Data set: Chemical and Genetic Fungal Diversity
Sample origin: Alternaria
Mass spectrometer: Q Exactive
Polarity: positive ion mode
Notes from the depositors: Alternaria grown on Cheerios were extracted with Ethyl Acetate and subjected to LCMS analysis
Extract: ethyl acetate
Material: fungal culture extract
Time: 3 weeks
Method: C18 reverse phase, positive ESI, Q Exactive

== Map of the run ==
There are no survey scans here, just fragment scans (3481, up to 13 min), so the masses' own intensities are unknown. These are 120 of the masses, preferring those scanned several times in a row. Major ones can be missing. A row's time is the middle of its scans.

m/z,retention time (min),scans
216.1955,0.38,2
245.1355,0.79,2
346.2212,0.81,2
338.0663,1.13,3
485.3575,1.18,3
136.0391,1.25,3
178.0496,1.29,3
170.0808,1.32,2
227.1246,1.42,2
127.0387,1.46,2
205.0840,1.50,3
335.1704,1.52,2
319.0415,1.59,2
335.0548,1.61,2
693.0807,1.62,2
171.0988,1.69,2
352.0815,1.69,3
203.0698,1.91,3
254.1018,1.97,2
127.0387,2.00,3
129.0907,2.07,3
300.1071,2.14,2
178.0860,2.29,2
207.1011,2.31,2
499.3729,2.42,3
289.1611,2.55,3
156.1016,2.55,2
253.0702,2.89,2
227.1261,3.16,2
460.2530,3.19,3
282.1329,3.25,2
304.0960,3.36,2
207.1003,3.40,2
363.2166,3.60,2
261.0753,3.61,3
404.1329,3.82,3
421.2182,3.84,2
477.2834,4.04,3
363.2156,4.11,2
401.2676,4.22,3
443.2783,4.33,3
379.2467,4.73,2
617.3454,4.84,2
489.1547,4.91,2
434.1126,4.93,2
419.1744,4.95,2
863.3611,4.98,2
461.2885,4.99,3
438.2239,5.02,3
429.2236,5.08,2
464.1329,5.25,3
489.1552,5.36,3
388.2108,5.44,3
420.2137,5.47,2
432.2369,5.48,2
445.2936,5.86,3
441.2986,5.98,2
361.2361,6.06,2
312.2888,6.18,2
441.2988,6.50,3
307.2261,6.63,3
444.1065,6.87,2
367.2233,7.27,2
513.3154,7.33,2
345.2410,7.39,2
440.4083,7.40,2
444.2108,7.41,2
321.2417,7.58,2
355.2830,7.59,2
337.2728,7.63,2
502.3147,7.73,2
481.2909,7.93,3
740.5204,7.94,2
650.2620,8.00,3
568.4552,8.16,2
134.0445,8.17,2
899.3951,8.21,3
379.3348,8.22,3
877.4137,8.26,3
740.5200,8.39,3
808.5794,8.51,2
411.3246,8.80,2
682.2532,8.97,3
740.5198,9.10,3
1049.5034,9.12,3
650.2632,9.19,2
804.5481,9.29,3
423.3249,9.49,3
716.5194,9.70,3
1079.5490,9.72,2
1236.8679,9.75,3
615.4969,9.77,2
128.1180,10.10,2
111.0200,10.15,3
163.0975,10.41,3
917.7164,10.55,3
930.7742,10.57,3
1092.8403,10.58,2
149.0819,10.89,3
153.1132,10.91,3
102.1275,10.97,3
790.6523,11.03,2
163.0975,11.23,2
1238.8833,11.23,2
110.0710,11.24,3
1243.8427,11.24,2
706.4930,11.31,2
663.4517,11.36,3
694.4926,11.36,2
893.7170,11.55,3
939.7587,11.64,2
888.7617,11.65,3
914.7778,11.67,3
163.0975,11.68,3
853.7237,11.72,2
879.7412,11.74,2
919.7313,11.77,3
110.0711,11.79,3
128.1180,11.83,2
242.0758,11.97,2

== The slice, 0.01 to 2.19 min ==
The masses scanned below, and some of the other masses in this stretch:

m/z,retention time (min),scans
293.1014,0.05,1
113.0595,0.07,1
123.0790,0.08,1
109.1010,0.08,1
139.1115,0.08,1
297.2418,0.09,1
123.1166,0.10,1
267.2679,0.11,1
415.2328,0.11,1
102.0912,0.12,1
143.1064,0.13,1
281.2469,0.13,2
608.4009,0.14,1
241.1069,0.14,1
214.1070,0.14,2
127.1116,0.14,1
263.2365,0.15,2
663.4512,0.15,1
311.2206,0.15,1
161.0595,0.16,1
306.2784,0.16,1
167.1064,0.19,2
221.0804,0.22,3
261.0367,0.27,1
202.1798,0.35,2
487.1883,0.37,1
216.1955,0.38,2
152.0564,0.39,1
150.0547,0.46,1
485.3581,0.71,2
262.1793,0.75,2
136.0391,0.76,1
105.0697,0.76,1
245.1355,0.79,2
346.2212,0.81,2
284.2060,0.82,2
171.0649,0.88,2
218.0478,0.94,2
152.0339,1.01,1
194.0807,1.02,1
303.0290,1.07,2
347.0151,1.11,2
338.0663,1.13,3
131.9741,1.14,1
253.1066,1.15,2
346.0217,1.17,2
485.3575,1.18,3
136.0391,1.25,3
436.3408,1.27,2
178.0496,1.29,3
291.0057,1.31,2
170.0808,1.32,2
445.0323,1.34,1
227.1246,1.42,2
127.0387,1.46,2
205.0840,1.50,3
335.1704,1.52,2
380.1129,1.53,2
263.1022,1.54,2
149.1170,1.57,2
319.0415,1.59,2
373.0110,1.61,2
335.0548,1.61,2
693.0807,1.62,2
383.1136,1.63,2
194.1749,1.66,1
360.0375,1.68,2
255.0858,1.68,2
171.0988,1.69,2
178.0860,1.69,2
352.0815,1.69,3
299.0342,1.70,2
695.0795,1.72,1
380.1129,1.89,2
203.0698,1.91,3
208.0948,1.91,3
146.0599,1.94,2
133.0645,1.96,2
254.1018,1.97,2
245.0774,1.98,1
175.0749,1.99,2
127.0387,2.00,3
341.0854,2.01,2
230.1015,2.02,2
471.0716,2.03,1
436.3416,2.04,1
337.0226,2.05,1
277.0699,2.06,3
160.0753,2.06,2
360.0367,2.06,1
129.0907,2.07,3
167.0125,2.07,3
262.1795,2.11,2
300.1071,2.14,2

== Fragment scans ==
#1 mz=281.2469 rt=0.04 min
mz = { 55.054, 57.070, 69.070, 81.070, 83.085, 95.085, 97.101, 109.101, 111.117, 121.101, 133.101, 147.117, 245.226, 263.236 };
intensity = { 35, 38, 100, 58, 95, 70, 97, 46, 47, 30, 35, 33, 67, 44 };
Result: Ion formula C18H33O2+; adduct and structure open.
Fragment ions: 55.054 C4H7+; 57.070 C4H9+; 69.070 C5H9+; 81.070 C6H9+; 83.085 C6H11+ loss of C12H22O2; 95.085 C7H11+ loss of C11H22O2; 97.101 C7H13+ loss of C11H20O2; 109.101 C8H13+ loss of C10H20O2; 111.117 C8H15+ loss of C10H18O2; 121.101 C9H13+ loss of C9H20O2; 133.101 C10H13+; 147.117 C11H15+; 245.226 C18H29+ loss of 2 H2O; 263.236 C18H31O+ loss of H2O

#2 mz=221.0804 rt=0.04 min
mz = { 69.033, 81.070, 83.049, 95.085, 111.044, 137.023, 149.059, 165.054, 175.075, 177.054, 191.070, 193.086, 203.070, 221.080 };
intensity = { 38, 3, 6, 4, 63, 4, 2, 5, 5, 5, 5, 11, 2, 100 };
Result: Ion formula C12H13O4+; adduct and structure open.
Fragment ions: 69.033 C4H5O+ loss of C8H8O3; 81.070 C6H9+ loss of C6H4O4; 83.049 C5H7O+ loss of C7H6O3; 111.044 C6H7O2+ loss of C6H6O2; 137.023 C7H5O3+ loss of C5H8O; 165.054 C9H9O3+ loss of C3H4O; 175.075 C11H11O2+ loss of CH2O2; 177.054 C10H9O3+ loss of C2H4O; 191.070 C11H11O3+ loss of CH2O; 193.086 C11H13O3+ loss of CO; 221.080 C12H13O4+ precursor

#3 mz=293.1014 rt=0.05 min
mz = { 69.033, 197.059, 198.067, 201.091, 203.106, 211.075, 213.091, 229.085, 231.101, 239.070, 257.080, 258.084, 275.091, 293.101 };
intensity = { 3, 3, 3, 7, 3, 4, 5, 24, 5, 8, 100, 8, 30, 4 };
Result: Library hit: Altenuene; C15H16O6; [M+H]+; COc1cc(O)c2c(c1)C1=CC(O)C(O)CC1(C)OC2=O.
Fragment ions: 69.033 C4H5O+; 197.059 C13H9O2+; 201.091 C13H13O2+ loss of C2H4O4; 203.106 C13H15O2+ loss of C2H2O4; 211.075 C14H11O2+; 213.091 C14H13O2+ loss of CH4O4; 229.085 C14H13O3+ loss of CH2O2 + H2O; 231.101 C14H15O3+ loss of CH2O3; 239.070 C15H11O3+ loss of 3 H2O; 257.080 C15H13O4+ loss of 2 H2O; 275.091 C15H15O5+ loss of H2O; 293.101 C15H17O6+ precursor

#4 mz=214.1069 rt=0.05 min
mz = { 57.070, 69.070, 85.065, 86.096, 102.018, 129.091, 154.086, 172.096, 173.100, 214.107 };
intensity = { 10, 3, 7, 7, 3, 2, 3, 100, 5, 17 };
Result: Likely formula C10H15NO4 ([M+H]+, ion C10H16NO4+).
Fragment ions: 57.070 C4H9+ loss of C6H7NO4; 85.065 C5H9O+ loss of C5H7NO3; 86.096 C5H12N+ loss of C5H4O4; 172.096 C8H14NO3+ loss of C2H2O; 214.107 C10H16NO4+ precursor

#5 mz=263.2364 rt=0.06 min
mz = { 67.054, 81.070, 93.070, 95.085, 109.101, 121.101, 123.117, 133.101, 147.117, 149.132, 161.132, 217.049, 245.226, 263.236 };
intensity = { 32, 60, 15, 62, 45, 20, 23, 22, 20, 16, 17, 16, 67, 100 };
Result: Ion formula C18H31O+; adduct and structure open.
Fragment ions: 67.054 C5H7+ loss of C13H24O; 81.070 C6H9+ loss of C12H22O; 93.070 C7H9+ loss of C11H22O; 95.085 C7H11+ loss of C11H20O; 109.101 C8H13+ loss of C10H18O; 121.101 C9H13+ loss of C9H18O; 123.117 C9H15+ loss of C9H16O; 133.101 C10H13+ loss of C8H18O; 147.117 C11H15+ loss of C7H16O; 149.132 C11H17+ loss of C7H14O; 161.132 C12H17+ loss of C6H14O; 245.226 C18H29+ loss of H2O; 263.236 C18H31O+ precursor

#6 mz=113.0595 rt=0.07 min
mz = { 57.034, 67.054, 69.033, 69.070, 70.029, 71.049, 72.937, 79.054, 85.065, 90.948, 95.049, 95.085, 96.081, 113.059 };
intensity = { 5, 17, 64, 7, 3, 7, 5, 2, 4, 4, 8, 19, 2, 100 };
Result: Ion formula C6H9O2+; adduct and structure open.
Structure candidates for C6H10O3 [M+H-H2O]+, most likely first: (Hydroxyethyl)methacrylate, C=C(C)C(=O)OCCO 0.14; something else 0.86
Fragment ions: 57.034 C3H5O+ loss of C3H4O; 67.054 C5H7+ loss of CH2O2; 69.033 C4H5O+ loss of C2H4O; 69.070 C5H9+ loss of CO2; 71.049 C4H7O+ loss of C2H2O; 85.065 C5H9O+ loss of CO; 95.049 C6H7O+ loss of H2O; 113.059 C6H9O2+ precursor

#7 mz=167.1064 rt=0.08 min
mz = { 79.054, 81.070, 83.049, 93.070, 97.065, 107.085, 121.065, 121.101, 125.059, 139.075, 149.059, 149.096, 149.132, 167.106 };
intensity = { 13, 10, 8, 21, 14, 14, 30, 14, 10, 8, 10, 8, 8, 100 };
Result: Likely formula C10H14O2 ([M+H]+, ion C10H15O2+).
Fragment ions: 79.054 C6H7+ loss of C4H8O2; 81.070 C6H9+ loss of C4H6O2; 83.049 C5H7O+ loss of C5H8O; 93.070 C7H9+ loss of C3H6O2; 97.065 C6H9O+ loss of C4H6O; 107.085 C8H11+ loss of C2H4O2; 121.065 C8H9O+ loss of C2H6O; 121.101 C9H13+ loss of CH2O2; 125.059 C7H9O2+ loss of C3H6; 139.075 C8H11O2+ loss of C2H4; 149.096 C10H13O+ loss of H2O; 167.106 C10H15O2+ precursor

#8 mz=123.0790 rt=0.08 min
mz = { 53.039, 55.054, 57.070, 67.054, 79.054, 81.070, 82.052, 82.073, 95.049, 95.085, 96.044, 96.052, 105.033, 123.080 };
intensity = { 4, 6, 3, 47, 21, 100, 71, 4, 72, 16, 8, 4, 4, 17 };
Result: Ion formula C8H11O+; adduct and structure open.
Fragment ions: 55.054 C4H7+ loss of C4H4O; 67.054 C5H7+ loss of C3H4O; 79.054 C6H7+ loss of C2H4O; 81.070 C6H9+ loss of C2H2O; 95.049 C6H7O+ loss of C2H4; 95.085 C7H11+ loss of CO; 123.080 C8H11O+ precursor

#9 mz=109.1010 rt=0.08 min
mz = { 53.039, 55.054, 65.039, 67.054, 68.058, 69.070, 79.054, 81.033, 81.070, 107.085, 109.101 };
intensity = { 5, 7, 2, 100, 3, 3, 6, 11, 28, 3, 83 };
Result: Ion formula C8H13+; adduct and structure open.
Fragment ions: 53.039 C4H5+ loss of C4H8; 55.054 C4H7+ loss of C4H6; 67.054 C5H7+ loss of C3H6; 79.054 C6H7+ loss of C2H6; 81.070 C6H9+ loss of C2H4; 109.101 C8H13+ precursor

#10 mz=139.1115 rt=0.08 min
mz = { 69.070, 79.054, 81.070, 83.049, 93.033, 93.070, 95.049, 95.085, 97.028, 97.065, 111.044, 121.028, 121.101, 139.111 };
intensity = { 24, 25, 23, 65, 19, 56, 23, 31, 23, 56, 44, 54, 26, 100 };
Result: Ion formula C9H15O+; adduct and structure open.
Fragment ions: 69.070 C5H9+ loss of C4H6O; 79.054 C6H7+ loss of C3H8O; 81.070 C6H9+ loss of C3H6O; 83.049 C5H7O+ loss of C4H8; 93.070 C7H9+ loss of C2H6O; 95.049 C6H7O+ loss of C3H8; 95.085 C7H11+ loss of C2H4O; 97.065 C6H9O+ loss of C3H6; 121.101 C9H13+ loss of H2O; 139.111 C9H15O+ precursor

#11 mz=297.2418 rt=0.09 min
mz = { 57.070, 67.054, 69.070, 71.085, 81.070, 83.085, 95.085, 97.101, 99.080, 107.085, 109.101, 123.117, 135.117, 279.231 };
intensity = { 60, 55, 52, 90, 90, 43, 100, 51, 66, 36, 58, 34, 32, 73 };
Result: Ion formula C18H33O3+; adduct and structure open.
Fragment ions: 57.070 C4H9+; 67.054 C5H7+; 69.070 C5H9+; 71.085 C5H11+; 81.070 C6H9+; 83.085 C6H11+; 95.085 C7H11+; 97.101 C7H13+; 99.080 C6H11O+ loss of C12H22O2; 107.085 C8H11+ loss of C10H22O3; 109.101 C8H13+ loss of C10H20O3; 123.117 C9H15+ loss of C9H18O3; 135.117 C10H15+ loss of C8H18O3; 279.231 C18H31O2+ loss of H2O

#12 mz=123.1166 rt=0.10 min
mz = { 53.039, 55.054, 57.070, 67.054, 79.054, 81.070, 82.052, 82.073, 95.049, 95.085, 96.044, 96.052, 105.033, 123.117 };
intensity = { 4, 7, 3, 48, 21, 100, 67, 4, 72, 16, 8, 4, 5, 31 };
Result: Ion formula C9H15+; adduct and structure open.
Fragment ions: 55.054 C4H7+ loss of C5H8; 67.054 C5H7+ loss of C4H8; 79.054 C6H7+ loss of C3H8; 81.070 C6H9+ loss of C3H6; 95.085 C7H11+ loss of C2H4; 123.117 C9H15+ precursor

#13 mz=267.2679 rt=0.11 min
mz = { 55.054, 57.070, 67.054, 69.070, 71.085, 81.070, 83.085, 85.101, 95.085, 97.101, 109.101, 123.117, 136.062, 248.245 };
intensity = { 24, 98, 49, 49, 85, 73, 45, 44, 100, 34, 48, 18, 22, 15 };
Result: Likely formula C18H34O ([M+H]+, ion C18H35O+).
Structure candidates for C18H34O [M+H]+, most likely first: octadec-1-yn-3-ol, C#CC(O)CCCCCCCCCCCCCCC 0.05; octadec-1-en-5-one, C=CCCC(=O)CCCCCCCCCCCCC 0.05; octadec-17-en-6-one, C=CCCCCCCCCCCC(=O)CCCCC 0.04; something else 0.86
Fragment ions: 55.054 C4H7+; 57.070 C4H9+; 67.054 C5H7+; 69.070 C5H9+ loss of C13H26O; 71.085 C5H11+ loss of C13H24O; 81.070 C6H9+ loss of C12H26O; 83.085 C6H11+ loss of C12H24O; 85.101 C6H13+ loss of C12H22O; 95.085 C7H11+ loss of C11H24O; 97.101 C7H13+ loss of C11H22O; 109.101 C8H13+ loss of C10H22O; 123.117 C9H15+ loss of C9H20O

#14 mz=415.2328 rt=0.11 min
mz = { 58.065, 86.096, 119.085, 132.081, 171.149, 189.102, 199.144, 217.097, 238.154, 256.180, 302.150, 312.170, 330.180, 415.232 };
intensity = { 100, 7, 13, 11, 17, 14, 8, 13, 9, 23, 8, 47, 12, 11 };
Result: Level 2: Tentoxin | C22H30N4O4 | [M+H]+ | CC(C)CC1NC(=O)C(C)N(C)C(=O)CNC(=O)C(=Cc2ccccc2)N(C)C1=O No standard was run, so an isomer is possible.
Fragment ions: 58.065 C3H8N+; 86.096 C5H12N+; 132.081 C9H10N+; 171.149 C9H19N2O+; 189.102 C11H13N2O+; 199.144 C10H19N2O2+; 217.097 C12H13N2O2+ loss of C10H18N2O2; 238.154 C12H20N3O2+ loss of C10H11NO2; 256.180 C16H22N3+ loss of C6H9NO4; 312.170 C18H22N3O2+ loss of C4H9NO2; 330.180 C18H24N3O3+ loss of C4H7NO; 415.232 C22H31N4O4+ precursor

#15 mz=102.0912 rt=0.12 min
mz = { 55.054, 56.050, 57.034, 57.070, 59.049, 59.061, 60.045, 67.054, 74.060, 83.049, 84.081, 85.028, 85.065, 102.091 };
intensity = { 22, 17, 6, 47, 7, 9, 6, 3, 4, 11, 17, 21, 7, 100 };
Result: Ion formula C5H12NO+; adduct and structure open.
Fragment ions: 55.054 C4H7+ loss of CH5NO; 56.050 C3H6N+ loss of C2H6O; 57.034 C3H5O+ loss of C2H7N; 57.070 C4H9+ loss of CH3NO; 59.049 C3H7O+ loss of C2H5N; 60.045 C2H6NO+ loss of C3H6; 67.054 C5H7+ loss of H2O + NH3; 74.060 C3H8NO+ loss of C2H4; 84.081 C5H10N+ loss of H2O; 85.065 C5H9O+ loss of NH3; 102.091 C5H12NO+ precursor

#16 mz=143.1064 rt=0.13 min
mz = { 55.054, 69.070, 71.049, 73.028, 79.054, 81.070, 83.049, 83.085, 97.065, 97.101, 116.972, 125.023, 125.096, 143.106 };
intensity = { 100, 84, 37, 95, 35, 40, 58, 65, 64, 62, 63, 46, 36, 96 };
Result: Precursor ion composition C8H15O2+; no structure assigned.
Fragment ions: 55.054 C4H7+ loss of C4H8O2; 69.070 C5H9+ loss of C3H6O2; 71.049 C4H7O+ loss of C4H8O; 73.028 C3H5O2+ loss of C5H10; 79.054 C6H7+; 81.070 C6H9+ loss of C2H6O2; 83.049 C5H7O+ loss of C3H8O; 83.085 C6H11+ loss of C2H4O2; 97.065 C6H9O+ loss of C2H6O; 97.101 C7H13+ loss of CH2O2; 125.096 C8H13O+ loss of H2O; 143.106 C8H15O2+ precursor

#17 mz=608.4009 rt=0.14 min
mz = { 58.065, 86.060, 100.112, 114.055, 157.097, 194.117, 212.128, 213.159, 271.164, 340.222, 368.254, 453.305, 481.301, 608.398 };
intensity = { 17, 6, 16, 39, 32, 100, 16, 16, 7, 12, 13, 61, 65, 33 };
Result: Likely formula C31H53N5O7 ([M+H]+, ion C31H54N5O7+).
Structure candidates for C31H53N5O7 [M+H]+, most likely first: CCC(C)C1NC(=O)C2CCCN2C(=O)C(C(C)CC)OC(=O)CCNC(=O)C(C)N(C)C(=O)C(C(C)CC)N(C)C1=O 0.07; CCC(C)C1N=C(O)C2CCCN2C(=O)C(CC(C)C)OC(=O)CCN=C(O)C(C)N(C)C(=O)C(C(C)CC)N(C)C1=O 0.06; something else 0.87
Fragment ions: 58.065 C3H8N+; 86.060 C4H8NO+; 100.112 C6H14N+; 114.055 C5H8NO2+; 157.097 C7H13N2O2+; 194.117 C11H16NO2+; 212.128 C11H18NO3+; 213.159 C11H21N2O2+; 271.164 C13H23N2O4+; 340.222 C17H30N3O4+; 368.254 C19H34N3O4+; 453.305 C23H41N4O5+ loss of C8H13NO2; 481.301 C24H41N4O6+ loss of C7H13NO; 608.398 C31H54N5O7+ precursor

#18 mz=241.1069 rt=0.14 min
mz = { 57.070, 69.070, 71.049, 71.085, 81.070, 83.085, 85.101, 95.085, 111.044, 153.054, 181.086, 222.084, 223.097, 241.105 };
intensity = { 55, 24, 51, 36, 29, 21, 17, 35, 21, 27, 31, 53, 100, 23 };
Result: Likely formula C12H16O5 ([M+H]+, ion C12H17O5+).
Fragment ions: 57.070 C4H9+ loss of C8H8O5; 69.070 C5H9+ loss of C7H8O5; 71.049 C4H7O+ loss of C8H10O4; 71.085 C5H11+ loss of C7H6O5; 81.070 C6H9+ loss of C6H8O5; 83.085 C6H11+ loss of C6H6O5; 85.101 C6H13+ loss of C6H4O5; 95.085 C7H11+ loss of C5H6O5; 111.044 C6H7O2+ loss of C6H10O3; 153.054 C8H9O3+ loss of C4H8O2; 181.086 C10H13O3+ loss of C2H4O2; 223.097 C12H15O4+ loss of H2O; 241.105 C12H17O5+ precursor

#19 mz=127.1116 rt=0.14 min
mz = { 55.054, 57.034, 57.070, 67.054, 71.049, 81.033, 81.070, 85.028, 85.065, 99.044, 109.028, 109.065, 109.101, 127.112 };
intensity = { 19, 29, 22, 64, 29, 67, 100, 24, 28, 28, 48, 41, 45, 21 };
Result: Likely formula C8H14O ([M+H]+, ion C8H15O+).
Fragment ions: 55.054 C4H7+ loss of C4H8O; 57.034 C3H5O+ loss of C5H10; 57.070 C4H9+ loss of C4H6O; 67.054 C5H7+ loss of C3H8O; 71.049 C4H7O+ loss of C4H8; 81.070 C6H9+ loss of C2H6O; 85.065 C5H9O+ loss of C3H6; 109.101 C8H13+ loss of H2O; 127.112 C8H15O+ precursor

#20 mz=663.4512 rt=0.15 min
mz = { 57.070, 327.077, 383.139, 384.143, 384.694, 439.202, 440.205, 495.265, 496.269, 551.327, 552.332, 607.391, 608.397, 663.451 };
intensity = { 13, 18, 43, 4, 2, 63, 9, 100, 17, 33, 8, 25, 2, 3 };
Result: [M+H]+, C42H63O4P, CC(C)(C)c1ccc(OP(=O)(Oc2ccc(C(C)(C)C)cc2C(C)(C)C)Oc2ccc(C(C)(C)C)cc2C(C)(C)C)c(C(C)(C)C)c1, Tris(2,4-di-tert-butylphenyl)phosphate [level 2] Regioisomers cannot be ruled out by MS2.
Fragment ions: 327.077 C18H16O4P+; 383.139 C22H24O4P+; 439.202 C26H32O4P+; 495.265 C30H40O4P+ loss of C12H24; 551.327 C34H48O4P+ loss of C8H16; 607.391 C38H56O4P+ loss of C4H8; 663.451 C42H64O4P+ precursor

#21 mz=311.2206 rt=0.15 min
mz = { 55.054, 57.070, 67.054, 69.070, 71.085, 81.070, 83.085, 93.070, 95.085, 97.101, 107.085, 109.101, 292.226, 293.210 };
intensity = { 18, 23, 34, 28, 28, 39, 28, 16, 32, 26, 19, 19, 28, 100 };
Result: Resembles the [M+H]+ spectrum of FA 18:2;O (m/z 297.2424); the precursor differs by +O -H2. 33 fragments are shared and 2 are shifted. So [M+H]+ of C18H30O4. Reads as CH2 oxidized to a carbonyl. The scaffold is a hypothesis.
Fragment ions: 55.054 C4H7+; 57.070 C4H9+; 67.054 C5H7+; 69.070 C5H9+; 71.085 C5H11+; 81.070 C6H9+; 83.085 C6H11+; 93.070 C7H9+; 95.085 C7H11+; 97.101 C7H13+; 107.085 C8H11+; 109.101 C8H13+; 293.210 C18H29O3+ loss of H2O

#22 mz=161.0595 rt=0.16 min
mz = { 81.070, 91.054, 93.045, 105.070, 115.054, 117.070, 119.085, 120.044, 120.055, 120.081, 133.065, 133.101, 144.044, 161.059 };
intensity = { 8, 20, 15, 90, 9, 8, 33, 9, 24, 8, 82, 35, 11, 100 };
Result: Ion formula C10H9O2+; adduct and structure open.
Fragment ions: 91.054 C7H7+ loss of C3H2O2; 105.070 C8H9+ loss of C2O2; 115.054 C9H7+ loss of CH2O2; 117.070 C9H9+ loss of CO2; 133.065 C9H9O+ loss of CO; 161.059 C10H9O2+ precursor

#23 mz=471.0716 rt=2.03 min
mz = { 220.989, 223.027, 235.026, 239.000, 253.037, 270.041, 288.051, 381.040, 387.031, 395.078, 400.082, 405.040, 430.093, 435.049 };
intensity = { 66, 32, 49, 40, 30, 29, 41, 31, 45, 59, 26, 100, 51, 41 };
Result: Likely metal adduct ion.

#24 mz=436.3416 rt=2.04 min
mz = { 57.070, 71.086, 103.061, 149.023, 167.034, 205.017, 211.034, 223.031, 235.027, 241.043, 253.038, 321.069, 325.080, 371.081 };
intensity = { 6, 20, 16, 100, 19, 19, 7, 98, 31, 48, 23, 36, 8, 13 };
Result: Tentatively Diisononyl phthalate, CC(C)CCCCCCOC(=O)c1ccccc1C(=O)OCCCCCCC(C)C or a related isomer (C26H42O4, [M+NH4]+). Some main peaks are unassigned, so the spectrum may be mixed.

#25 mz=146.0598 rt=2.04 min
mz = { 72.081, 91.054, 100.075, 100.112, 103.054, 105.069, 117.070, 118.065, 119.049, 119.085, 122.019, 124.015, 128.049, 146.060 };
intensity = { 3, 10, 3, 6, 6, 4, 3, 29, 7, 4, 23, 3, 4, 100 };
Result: Tentative composition C9H8NO+.
Fragment ions: 91.054 C7H7+ loss of C2HNO; 103.054 C8H7+ loss of HNCO; 118.065 C8H8N+ loss of CO; 119.049 C8H7O+ loss of HCN; 128.049 C9H6N+ loss of H2O; 146.060 C9H8NO+ precursor

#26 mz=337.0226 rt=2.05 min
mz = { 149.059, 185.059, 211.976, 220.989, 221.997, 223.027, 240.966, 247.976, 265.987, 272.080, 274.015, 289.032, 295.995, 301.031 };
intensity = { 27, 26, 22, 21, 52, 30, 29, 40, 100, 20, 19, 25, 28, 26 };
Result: Reads as iron adduct ion (FeC13H15NO6+). This scan alone may not settle the call.

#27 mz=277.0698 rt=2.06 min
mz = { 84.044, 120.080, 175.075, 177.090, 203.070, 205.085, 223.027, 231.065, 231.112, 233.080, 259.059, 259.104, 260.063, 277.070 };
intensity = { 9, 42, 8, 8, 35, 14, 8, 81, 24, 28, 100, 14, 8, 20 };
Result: Neutral losses: H2O to 259.059, CO2 to 233.080, CH2O2 to 231.065, C2H2O3 to 203.070. Fragments with one fitting formula: 84.044 C4H6NO+.

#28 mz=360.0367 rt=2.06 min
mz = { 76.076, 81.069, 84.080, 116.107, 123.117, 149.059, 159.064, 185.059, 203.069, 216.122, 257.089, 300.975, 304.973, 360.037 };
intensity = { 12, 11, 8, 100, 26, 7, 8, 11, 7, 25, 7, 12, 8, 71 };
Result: Formula candidates: C12H17ClNNaO6P+, score 0.27. Fragments with one fitting formula: 123.117 C9H15+, 116.107 C6H14NO+, 84.080 C5H10N+, 81.069 C6H9+, 76.076 C3H10NO+.

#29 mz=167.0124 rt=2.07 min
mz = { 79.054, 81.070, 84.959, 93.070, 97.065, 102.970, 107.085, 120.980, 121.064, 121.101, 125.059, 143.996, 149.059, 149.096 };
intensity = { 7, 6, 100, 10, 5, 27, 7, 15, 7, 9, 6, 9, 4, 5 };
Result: Likely inorganic or metal-containing ion. This scan alone may not settle the call.

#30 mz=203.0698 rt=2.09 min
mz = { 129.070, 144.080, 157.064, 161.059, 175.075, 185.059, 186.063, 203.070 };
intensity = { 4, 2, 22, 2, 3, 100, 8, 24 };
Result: Ion formula C12H11O3+; adduct and structure open.
Fragment ions: 157.064 C11H9O+ loss of CH2O2; 185.059 C12H9O2+ loss of H2O; 203.070 C12H11O3+ precursor

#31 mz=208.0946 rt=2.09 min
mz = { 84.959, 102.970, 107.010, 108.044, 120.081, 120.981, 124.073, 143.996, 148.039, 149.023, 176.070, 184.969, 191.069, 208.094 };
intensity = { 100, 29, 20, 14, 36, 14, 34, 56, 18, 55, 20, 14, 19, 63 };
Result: Ion formula C9H15NNaO3+; adduct and structure open. This ion alone may not settle the call.

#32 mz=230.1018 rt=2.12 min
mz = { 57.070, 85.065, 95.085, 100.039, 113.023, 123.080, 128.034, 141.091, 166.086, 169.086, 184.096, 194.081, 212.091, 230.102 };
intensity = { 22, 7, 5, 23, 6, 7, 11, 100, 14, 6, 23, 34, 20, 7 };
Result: Ion formula C10H16NO5+; adduct and structure open. Possibly formed in the source.
Fragment ions: 57.070 C4H9+ loss of C6H7NO5; 85.065 C5H9O+ loss of C5H7NO4; 95.085 C7H11+ loss of C3H5NO5; 100.039 C4H6NO2+ loss of C6H10O3; 113.023 C5H5O3+ loss of C5H11NO2; 123.080 C8H11O+ loss of C2H5NO4; 128.034 C5H6NO3+ loss of C5H10O2; 141.091 C8H13O2+ loss of C2H3NO3; 166.086 C9H12NO2+ loss of CH2O2 + H2O; 169.086 C9H13O3+ loss of CH3NO2; 184.096 C9H14NO3+ loss of CH2O2; 194.081 C10H12NO3+ loss of 2 H2O; 212.091 C10H14NO4+ loss of H2O; 230.102 C10H16NO5+ precursor

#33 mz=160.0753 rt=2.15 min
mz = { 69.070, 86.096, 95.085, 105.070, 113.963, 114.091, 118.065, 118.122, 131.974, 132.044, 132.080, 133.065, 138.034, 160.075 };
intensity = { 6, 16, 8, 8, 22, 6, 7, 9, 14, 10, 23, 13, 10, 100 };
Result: Likely formula C10H9NO ([M+H]+, ion C10H10NO+).

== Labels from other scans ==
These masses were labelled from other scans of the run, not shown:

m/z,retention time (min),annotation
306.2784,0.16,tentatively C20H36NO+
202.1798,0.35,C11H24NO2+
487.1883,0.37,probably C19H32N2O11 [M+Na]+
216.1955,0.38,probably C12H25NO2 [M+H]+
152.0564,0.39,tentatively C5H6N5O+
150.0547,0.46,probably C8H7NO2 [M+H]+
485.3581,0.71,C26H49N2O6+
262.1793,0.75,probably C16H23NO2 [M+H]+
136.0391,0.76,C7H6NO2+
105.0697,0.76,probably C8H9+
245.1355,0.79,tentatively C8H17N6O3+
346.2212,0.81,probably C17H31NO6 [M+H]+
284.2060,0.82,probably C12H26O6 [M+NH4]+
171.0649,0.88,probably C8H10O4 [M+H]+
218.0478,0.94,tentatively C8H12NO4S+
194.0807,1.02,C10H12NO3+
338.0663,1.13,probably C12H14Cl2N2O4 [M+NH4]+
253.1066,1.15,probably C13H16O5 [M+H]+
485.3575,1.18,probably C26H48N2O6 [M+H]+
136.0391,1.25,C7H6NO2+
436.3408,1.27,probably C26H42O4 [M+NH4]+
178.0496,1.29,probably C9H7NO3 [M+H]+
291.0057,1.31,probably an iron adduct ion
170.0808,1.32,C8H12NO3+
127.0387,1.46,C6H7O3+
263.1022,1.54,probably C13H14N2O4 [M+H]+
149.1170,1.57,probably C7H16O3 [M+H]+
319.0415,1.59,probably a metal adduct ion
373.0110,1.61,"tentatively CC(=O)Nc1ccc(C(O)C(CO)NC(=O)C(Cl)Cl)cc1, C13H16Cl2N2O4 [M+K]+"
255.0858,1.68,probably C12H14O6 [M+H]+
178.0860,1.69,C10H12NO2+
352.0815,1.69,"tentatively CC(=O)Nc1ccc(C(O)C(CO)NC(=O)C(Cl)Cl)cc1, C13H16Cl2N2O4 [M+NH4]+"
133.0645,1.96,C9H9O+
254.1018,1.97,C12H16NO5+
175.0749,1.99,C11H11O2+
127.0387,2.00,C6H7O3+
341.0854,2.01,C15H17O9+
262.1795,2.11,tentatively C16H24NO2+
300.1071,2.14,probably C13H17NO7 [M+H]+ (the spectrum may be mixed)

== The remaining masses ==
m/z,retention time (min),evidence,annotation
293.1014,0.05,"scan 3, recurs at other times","putatively Altenuene, C15H16O6 [M+H]+ (perhaps background, or a peak's tail)"
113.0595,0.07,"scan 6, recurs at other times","C6H9O2+ (perhaps background, or a peak's tail)"
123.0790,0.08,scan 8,C8H11O+
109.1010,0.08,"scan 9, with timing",probably [M+H-H2O]+ of the molecule that gives 127.1116 (C8H14O)
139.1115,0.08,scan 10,C9H15O+
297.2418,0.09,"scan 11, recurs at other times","C18H33O3+ (perhaps background, or a peak's tail)"
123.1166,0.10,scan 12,C9H15+
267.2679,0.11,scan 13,probably C18H34O [M+H]+
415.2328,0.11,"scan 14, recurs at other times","putatively Tentoxin or an isomer, C22H30N4O4 [M+H]+ (perhaps background, or a peak's tail)"
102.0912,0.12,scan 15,C5H12NO+
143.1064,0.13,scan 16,C8H15O2+
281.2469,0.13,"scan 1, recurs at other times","C18H33O2+ (perhaps background, or a peak's tail)"
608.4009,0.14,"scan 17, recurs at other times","probably C31H53N5O7 [M+H]+ (perhaps background, or a peak's tail)"
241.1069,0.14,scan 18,probably C12H16O5 [M+H]+
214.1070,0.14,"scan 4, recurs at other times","probably C10H15NO4 [M+H]+ (perhaps background, or a peak's tail)"
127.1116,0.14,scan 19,probably C8H14O [M+H]+
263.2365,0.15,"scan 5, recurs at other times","C18H31O+ (perhaps background, or a peak's tail)"
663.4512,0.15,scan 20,"putatively Tris(2,4-di-tert-butylphenyl)phosphate, C42H63O4P [M+H]+, usually a lab contaminant"
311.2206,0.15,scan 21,probably C18H30O4 [M+H]+
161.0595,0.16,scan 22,C10H9O2+
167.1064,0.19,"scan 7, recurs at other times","probably C10H14O2 [M+H]+ (perhaps background, or a peak's tail)"
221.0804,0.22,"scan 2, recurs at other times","C12H13O4+ (perhaps background, or a peak's tail)"
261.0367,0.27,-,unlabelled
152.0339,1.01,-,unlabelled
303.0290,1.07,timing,probably [M+H-H2O]+ of the molecule that gives 338.0663 (C12H14Cl2N2O4)
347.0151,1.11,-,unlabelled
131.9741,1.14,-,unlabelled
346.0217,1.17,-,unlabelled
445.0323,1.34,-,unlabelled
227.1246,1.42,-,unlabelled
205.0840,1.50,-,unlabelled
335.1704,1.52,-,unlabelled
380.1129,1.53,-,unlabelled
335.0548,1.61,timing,probably [M+H]+ of the molecule that gives 352.0815 (tentatively CC(=O)Nc1ccc(C(O)C(CO)NC(=O)C(Cl)Cl)cc1)
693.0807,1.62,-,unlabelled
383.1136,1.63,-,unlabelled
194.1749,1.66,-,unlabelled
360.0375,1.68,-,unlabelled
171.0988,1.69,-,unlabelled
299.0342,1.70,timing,probably [M+H-2H2O]+ of the molecule that gives 352.0815 (tentatively CC(=O)Nc1ccc(C(O)C(CO)NC(=O)C(Cl)Cl)cc1)
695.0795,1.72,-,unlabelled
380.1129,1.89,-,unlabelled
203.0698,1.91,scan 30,C12H11O3+
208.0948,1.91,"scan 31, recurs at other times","probably C9H15NNaO3+ (perhaps background, or a peak's tail)"
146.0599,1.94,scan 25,tentatively C9H8NO+
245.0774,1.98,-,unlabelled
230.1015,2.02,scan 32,C10H16NO5+
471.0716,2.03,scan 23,probably a metal adduct ion
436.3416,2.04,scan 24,"tentatively Diisononyl phthalate or an isomer, C26H42O4 [M+NH4]+ (the spectrum may be mixed), usually a lab contaminant"
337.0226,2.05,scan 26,probably an iron adduct ion
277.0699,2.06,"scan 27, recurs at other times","unlabelled (perhaps background, or a peak's tail)"
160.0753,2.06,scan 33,probably C10H9NO [M+H]+
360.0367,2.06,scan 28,unlabelled
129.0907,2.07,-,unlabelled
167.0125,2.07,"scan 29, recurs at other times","probably an inorganic or metal-containing ion (perhaps background, or a peak's tail)"

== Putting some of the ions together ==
- At 0.14 min, 2 masses probably come from one molecule, C8H14O: 127.1116 [M+H]+ and 109.1010 [M+H-H2O]+.
- At 1.13 min, 2 masses probably come from one molecule, C12H14Cl2N2O4: 338.0663 [M+NH4]+ and 303.0290 [M+H-H2O]+.
- At 1.69 min, 3 masses probably come from one molecule, tentatively CC(=O)Nc1ccc(C(O)C(CO)NC(=O)C(Cl)Cl)cc1 (C13H16Cl2N2O4): 352.0815 [M+NH4]+, 335.0548 [M+H]+ and 299.0342 [M+H-2H2O]+.